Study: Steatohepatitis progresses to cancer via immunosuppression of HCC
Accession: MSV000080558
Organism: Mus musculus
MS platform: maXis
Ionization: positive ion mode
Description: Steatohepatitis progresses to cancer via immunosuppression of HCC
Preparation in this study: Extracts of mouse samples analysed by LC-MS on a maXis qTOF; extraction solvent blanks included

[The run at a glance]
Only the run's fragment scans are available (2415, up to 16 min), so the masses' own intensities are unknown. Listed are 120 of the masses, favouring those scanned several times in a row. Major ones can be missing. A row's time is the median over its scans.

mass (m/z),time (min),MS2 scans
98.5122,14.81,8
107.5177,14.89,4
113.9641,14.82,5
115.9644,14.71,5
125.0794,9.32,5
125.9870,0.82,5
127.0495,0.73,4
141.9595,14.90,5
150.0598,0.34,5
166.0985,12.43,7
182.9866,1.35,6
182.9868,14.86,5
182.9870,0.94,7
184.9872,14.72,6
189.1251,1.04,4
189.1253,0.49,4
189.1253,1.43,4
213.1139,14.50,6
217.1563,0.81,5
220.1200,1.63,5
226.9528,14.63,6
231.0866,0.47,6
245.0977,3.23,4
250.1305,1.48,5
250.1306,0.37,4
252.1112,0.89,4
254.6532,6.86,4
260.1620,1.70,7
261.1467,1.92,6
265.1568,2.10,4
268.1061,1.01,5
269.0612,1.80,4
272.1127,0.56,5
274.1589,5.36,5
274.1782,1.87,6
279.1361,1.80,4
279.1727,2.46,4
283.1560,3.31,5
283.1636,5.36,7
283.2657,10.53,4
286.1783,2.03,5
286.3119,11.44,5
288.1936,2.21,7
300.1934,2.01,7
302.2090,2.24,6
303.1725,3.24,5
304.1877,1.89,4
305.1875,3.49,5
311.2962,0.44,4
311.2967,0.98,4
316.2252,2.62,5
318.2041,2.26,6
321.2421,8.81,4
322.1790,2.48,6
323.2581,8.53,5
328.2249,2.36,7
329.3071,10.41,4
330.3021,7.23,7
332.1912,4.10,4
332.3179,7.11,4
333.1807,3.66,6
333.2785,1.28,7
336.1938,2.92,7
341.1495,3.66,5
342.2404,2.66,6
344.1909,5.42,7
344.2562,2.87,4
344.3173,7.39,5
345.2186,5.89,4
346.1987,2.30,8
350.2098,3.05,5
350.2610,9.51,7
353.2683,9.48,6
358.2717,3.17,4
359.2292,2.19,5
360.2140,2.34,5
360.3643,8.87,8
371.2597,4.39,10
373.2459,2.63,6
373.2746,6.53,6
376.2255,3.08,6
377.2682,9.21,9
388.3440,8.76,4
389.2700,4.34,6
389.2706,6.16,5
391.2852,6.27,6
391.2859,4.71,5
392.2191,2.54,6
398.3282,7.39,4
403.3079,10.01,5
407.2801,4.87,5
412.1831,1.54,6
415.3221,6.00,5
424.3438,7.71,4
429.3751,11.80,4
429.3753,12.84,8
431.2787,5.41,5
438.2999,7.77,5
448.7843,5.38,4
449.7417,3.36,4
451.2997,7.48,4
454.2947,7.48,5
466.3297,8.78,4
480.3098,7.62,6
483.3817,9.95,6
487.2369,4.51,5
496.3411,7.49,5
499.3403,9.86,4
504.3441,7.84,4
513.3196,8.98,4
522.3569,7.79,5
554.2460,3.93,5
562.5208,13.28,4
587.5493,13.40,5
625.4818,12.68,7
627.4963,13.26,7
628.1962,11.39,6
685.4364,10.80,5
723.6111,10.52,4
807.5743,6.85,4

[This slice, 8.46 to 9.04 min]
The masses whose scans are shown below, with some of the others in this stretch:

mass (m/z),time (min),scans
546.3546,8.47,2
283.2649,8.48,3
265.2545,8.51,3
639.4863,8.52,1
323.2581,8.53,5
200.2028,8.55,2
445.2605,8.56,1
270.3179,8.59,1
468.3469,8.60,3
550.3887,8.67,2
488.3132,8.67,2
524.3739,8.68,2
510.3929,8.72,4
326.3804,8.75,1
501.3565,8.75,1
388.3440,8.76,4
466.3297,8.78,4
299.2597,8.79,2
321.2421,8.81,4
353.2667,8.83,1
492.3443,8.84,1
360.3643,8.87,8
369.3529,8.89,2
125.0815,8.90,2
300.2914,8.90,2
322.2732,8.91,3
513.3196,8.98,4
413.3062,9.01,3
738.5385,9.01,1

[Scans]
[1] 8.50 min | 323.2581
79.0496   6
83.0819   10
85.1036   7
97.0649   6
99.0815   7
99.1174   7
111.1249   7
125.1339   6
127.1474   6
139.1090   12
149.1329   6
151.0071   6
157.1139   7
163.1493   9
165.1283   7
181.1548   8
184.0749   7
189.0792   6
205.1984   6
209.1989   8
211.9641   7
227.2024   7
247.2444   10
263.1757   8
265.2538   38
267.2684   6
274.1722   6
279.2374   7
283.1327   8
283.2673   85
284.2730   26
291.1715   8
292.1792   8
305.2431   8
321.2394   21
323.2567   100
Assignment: Ion formula probably C20H35O3+.

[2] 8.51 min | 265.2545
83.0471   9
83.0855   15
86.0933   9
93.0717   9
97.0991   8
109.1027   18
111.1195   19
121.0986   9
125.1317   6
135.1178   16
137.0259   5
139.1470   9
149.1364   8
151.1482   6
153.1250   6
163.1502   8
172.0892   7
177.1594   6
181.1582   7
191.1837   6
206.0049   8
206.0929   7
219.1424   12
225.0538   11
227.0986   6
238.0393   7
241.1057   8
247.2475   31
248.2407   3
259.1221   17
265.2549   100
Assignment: Ion formula probably C18H33O+.

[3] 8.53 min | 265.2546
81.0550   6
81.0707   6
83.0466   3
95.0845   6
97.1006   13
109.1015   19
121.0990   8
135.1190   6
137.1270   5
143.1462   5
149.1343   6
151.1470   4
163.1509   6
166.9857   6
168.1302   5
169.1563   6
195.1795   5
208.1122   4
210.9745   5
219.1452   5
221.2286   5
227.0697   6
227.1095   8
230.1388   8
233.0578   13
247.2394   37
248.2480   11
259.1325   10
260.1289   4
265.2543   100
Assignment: Ion formula probably C18H33O+.

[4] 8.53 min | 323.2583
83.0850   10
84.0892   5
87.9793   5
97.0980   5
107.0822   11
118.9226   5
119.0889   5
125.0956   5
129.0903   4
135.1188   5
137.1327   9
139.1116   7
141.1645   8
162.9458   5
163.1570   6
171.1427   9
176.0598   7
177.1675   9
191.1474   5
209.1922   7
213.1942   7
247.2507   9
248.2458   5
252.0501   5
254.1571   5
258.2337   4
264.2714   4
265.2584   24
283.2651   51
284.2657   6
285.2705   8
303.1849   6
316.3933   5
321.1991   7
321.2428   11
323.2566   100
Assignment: Ion formula probably C20H35O3+.

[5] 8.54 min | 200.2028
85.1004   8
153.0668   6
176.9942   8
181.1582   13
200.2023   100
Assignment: Ion formula probably C12H26NO+. A better scan would help confirm this.

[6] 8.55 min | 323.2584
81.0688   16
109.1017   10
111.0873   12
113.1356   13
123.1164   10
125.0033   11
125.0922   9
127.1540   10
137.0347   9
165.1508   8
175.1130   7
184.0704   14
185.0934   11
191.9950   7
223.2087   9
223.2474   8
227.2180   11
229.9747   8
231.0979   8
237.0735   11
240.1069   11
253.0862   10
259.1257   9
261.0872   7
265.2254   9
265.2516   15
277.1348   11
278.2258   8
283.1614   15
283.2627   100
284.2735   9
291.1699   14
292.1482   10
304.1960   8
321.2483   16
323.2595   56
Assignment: Ion formula probably C20H35O3+.

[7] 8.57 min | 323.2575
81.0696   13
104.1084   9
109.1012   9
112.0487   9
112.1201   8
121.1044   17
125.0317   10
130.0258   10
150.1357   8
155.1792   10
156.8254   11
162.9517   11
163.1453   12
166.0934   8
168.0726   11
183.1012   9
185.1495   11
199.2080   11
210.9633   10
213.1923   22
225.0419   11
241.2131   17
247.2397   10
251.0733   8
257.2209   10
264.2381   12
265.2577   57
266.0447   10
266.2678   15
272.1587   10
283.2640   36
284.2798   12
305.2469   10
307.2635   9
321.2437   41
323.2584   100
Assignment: Ion formula probably C20H35O3+. Much of the strong signal is not assigned to this ion.

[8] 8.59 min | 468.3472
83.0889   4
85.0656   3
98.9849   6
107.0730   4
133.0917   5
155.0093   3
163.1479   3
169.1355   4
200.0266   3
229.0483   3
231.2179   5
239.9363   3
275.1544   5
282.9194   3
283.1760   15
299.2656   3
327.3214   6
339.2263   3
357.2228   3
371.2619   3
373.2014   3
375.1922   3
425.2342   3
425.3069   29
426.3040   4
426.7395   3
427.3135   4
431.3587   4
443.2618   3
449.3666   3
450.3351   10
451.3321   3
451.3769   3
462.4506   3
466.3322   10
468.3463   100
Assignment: Composition C23H51NO6P+; not identified further. A better scan would help confirm this.

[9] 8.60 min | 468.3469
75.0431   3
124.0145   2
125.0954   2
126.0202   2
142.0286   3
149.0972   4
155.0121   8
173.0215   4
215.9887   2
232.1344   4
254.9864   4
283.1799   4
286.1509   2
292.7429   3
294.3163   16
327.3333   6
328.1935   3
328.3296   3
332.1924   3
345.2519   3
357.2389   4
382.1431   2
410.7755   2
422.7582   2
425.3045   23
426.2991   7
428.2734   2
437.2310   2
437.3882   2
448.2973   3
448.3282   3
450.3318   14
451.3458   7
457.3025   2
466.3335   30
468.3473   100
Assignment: Composition C23H51NO6P+; not identified further. (p = 0.99).
Peak assignments:
75.0431 = C3H7O2+
124.0145 = C2H7NO3P+
125.0954 = C8H13O+
149.0972 = C10H13O+
294.3163 = C20H40N+
357.2389 = C16H38O6P+
425.3045 = C21H46O6P+ (loss of C2H5N)
426.2991 = C20H45NO6P+ (loss of C3H6)
450.3318 = C23H49NO5P+ (loss of H2O)
468.3473 = C23H51NO6P+ precursor

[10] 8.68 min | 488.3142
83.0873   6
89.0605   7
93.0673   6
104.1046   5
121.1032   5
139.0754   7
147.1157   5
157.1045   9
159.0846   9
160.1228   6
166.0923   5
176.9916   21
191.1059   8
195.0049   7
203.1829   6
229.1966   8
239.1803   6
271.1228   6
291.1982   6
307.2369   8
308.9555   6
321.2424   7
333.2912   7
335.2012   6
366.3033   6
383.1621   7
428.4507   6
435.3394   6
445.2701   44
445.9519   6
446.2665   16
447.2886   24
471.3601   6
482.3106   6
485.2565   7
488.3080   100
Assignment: A weak lead: LPE O-18:1, C23H48NO6P, [M+Na]+. A better scan would help confirm this. (p = 0.68).
Peak assignments:
139.0754 = C8H11O2+
176.9916 = C3H7NaO5P+
229.1966 = C17H25+
239.1803 = C18H23+
335.2012 = C16H32O5P+
366.3033 = C22H40NO3+
445.2701 = C21H43NaO6P+ (loss of C2H5N)
446.2665 = C20H42NNaO6P+ (loss of C3H6)
488.3080 = C23H48NNaO6P+ precursor

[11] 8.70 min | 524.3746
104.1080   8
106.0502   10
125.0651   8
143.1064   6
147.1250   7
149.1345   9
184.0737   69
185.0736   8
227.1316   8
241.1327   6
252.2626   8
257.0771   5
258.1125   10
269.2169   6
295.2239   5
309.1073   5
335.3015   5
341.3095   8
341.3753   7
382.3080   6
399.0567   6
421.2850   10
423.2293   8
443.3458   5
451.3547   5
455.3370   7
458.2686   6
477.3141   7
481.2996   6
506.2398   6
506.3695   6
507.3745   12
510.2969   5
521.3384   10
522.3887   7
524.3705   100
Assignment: Ion formula probably C26H55NO7P+. (p = 0.59). Likely class: Glycerophospholipids.
Peak assignments:
104.1080 = C5H14NO+
106.0502 = C3H8NO3+
143.1064 = C8H15O2+
257.0771 = C8H18O7P+
341.3753 = C23H49O+
382.3080 = C19H45NO4P+
421.2850 = C25H42O3P+
451.3547 = C24H52O5P+ (loss of C2H3NO2)
524.3705 = C26H55NO7P+ precursor

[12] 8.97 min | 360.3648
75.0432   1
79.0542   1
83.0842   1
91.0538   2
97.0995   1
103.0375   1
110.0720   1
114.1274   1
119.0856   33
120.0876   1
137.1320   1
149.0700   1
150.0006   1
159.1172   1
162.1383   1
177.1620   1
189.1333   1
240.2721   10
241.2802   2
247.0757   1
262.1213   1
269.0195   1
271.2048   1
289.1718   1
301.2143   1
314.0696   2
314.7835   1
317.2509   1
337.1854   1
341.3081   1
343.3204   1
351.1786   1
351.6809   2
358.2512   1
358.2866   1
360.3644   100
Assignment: Composition C25H46N+; not identified further. A better scan would help confirm this. (p = 0.94).
Peak assignments:
91.0538 = C7H7+
119.0856 = C9H11+
137.1320 = C10H17+
159.1172 = C12H15+
360.3644 = C25H46N+ precursor

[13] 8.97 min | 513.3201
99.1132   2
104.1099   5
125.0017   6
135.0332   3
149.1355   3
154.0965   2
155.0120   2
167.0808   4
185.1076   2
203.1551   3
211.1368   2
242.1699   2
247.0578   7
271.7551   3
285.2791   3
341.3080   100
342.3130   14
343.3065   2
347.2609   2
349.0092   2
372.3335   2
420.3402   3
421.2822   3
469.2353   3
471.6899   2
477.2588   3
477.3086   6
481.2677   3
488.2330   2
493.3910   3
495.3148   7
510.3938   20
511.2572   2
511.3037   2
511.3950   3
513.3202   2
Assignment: Probably LPG 18:0, C24H49O9P, as [M+H]+. (p = 0.75).
Peak assignments:
341.3080 = C21H41O3+
513.3202 = C24H50O9P+ precursor

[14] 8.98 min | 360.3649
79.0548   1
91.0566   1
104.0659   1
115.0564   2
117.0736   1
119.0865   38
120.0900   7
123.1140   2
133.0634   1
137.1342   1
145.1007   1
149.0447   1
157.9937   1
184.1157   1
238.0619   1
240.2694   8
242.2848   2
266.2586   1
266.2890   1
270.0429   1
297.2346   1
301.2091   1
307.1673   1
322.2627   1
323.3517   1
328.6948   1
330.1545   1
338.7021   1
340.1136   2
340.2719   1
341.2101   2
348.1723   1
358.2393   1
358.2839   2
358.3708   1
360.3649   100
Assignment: Composition C25H46N+; not identified further. A better scan would help confirm this. (p = 0.95).
Peak assignments:
119.0865 = C9H11+
240.2694 = C16H34N+
242.2848 = C16H36N+
360.3649 = C25H46N+ precursor

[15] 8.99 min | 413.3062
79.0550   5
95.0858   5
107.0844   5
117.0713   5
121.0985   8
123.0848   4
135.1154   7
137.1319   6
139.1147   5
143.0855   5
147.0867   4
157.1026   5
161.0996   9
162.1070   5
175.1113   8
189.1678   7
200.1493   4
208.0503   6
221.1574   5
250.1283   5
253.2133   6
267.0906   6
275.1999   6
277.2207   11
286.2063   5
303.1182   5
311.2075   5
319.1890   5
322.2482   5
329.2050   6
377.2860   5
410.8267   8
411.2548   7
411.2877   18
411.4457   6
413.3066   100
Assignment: Composition C27H41O3+; not identified further. A better scan would help confirm this.

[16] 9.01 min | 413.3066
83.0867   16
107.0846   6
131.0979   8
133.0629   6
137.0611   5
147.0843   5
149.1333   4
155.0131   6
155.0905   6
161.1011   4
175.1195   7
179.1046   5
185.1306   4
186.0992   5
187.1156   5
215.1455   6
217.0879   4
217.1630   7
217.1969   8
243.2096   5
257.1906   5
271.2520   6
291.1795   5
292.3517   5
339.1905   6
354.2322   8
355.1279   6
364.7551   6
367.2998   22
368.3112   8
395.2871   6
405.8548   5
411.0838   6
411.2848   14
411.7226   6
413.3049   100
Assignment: Ion formula probably C27H41O3+.

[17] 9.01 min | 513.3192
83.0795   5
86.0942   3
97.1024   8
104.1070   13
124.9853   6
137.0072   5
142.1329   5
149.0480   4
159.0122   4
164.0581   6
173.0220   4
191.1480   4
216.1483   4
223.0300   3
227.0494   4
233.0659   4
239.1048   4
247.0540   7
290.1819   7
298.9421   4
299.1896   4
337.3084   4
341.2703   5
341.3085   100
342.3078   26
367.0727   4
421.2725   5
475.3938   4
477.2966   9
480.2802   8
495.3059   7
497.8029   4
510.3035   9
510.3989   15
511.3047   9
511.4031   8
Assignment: Composition C24H50O9P+; not identified further.

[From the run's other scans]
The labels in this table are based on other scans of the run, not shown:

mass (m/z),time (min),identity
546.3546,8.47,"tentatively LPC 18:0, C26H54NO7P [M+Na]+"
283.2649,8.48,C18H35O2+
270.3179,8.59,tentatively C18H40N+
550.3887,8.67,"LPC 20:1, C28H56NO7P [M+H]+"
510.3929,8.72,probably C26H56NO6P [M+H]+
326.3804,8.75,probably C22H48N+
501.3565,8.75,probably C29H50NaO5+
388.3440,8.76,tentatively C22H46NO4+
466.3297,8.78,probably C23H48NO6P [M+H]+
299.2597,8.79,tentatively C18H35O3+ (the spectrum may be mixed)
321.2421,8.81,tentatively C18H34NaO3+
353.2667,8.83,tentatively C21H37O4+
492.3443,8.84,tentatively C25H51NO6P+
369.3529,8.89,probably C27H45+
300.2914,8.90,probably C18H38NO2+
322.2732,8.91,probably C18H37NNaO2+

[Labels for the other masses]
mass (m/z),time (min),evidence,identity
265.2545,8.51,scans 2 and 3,tentatively C18H33O+
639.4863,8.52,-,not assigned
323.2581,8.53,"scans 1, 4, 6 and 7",tentatively C20H35O3+
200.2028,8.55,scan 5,tentatively C12H26NO+
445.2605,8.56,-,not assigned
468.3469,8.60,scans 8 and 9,probably C23H51NO6P+
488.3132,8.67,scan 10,"tentatively LPE O-18:1, C23H48NO6P [M+Na]+"
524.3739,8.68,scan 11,tentatively C26H55NO7P+
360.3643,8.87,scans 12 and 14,probably C25H46N+
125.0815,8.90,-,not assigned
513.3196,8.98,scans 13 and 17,"likely LPG 18:0, C24H49O9P [M+H]+"
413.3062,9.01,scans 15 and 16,probably C27H41O3+
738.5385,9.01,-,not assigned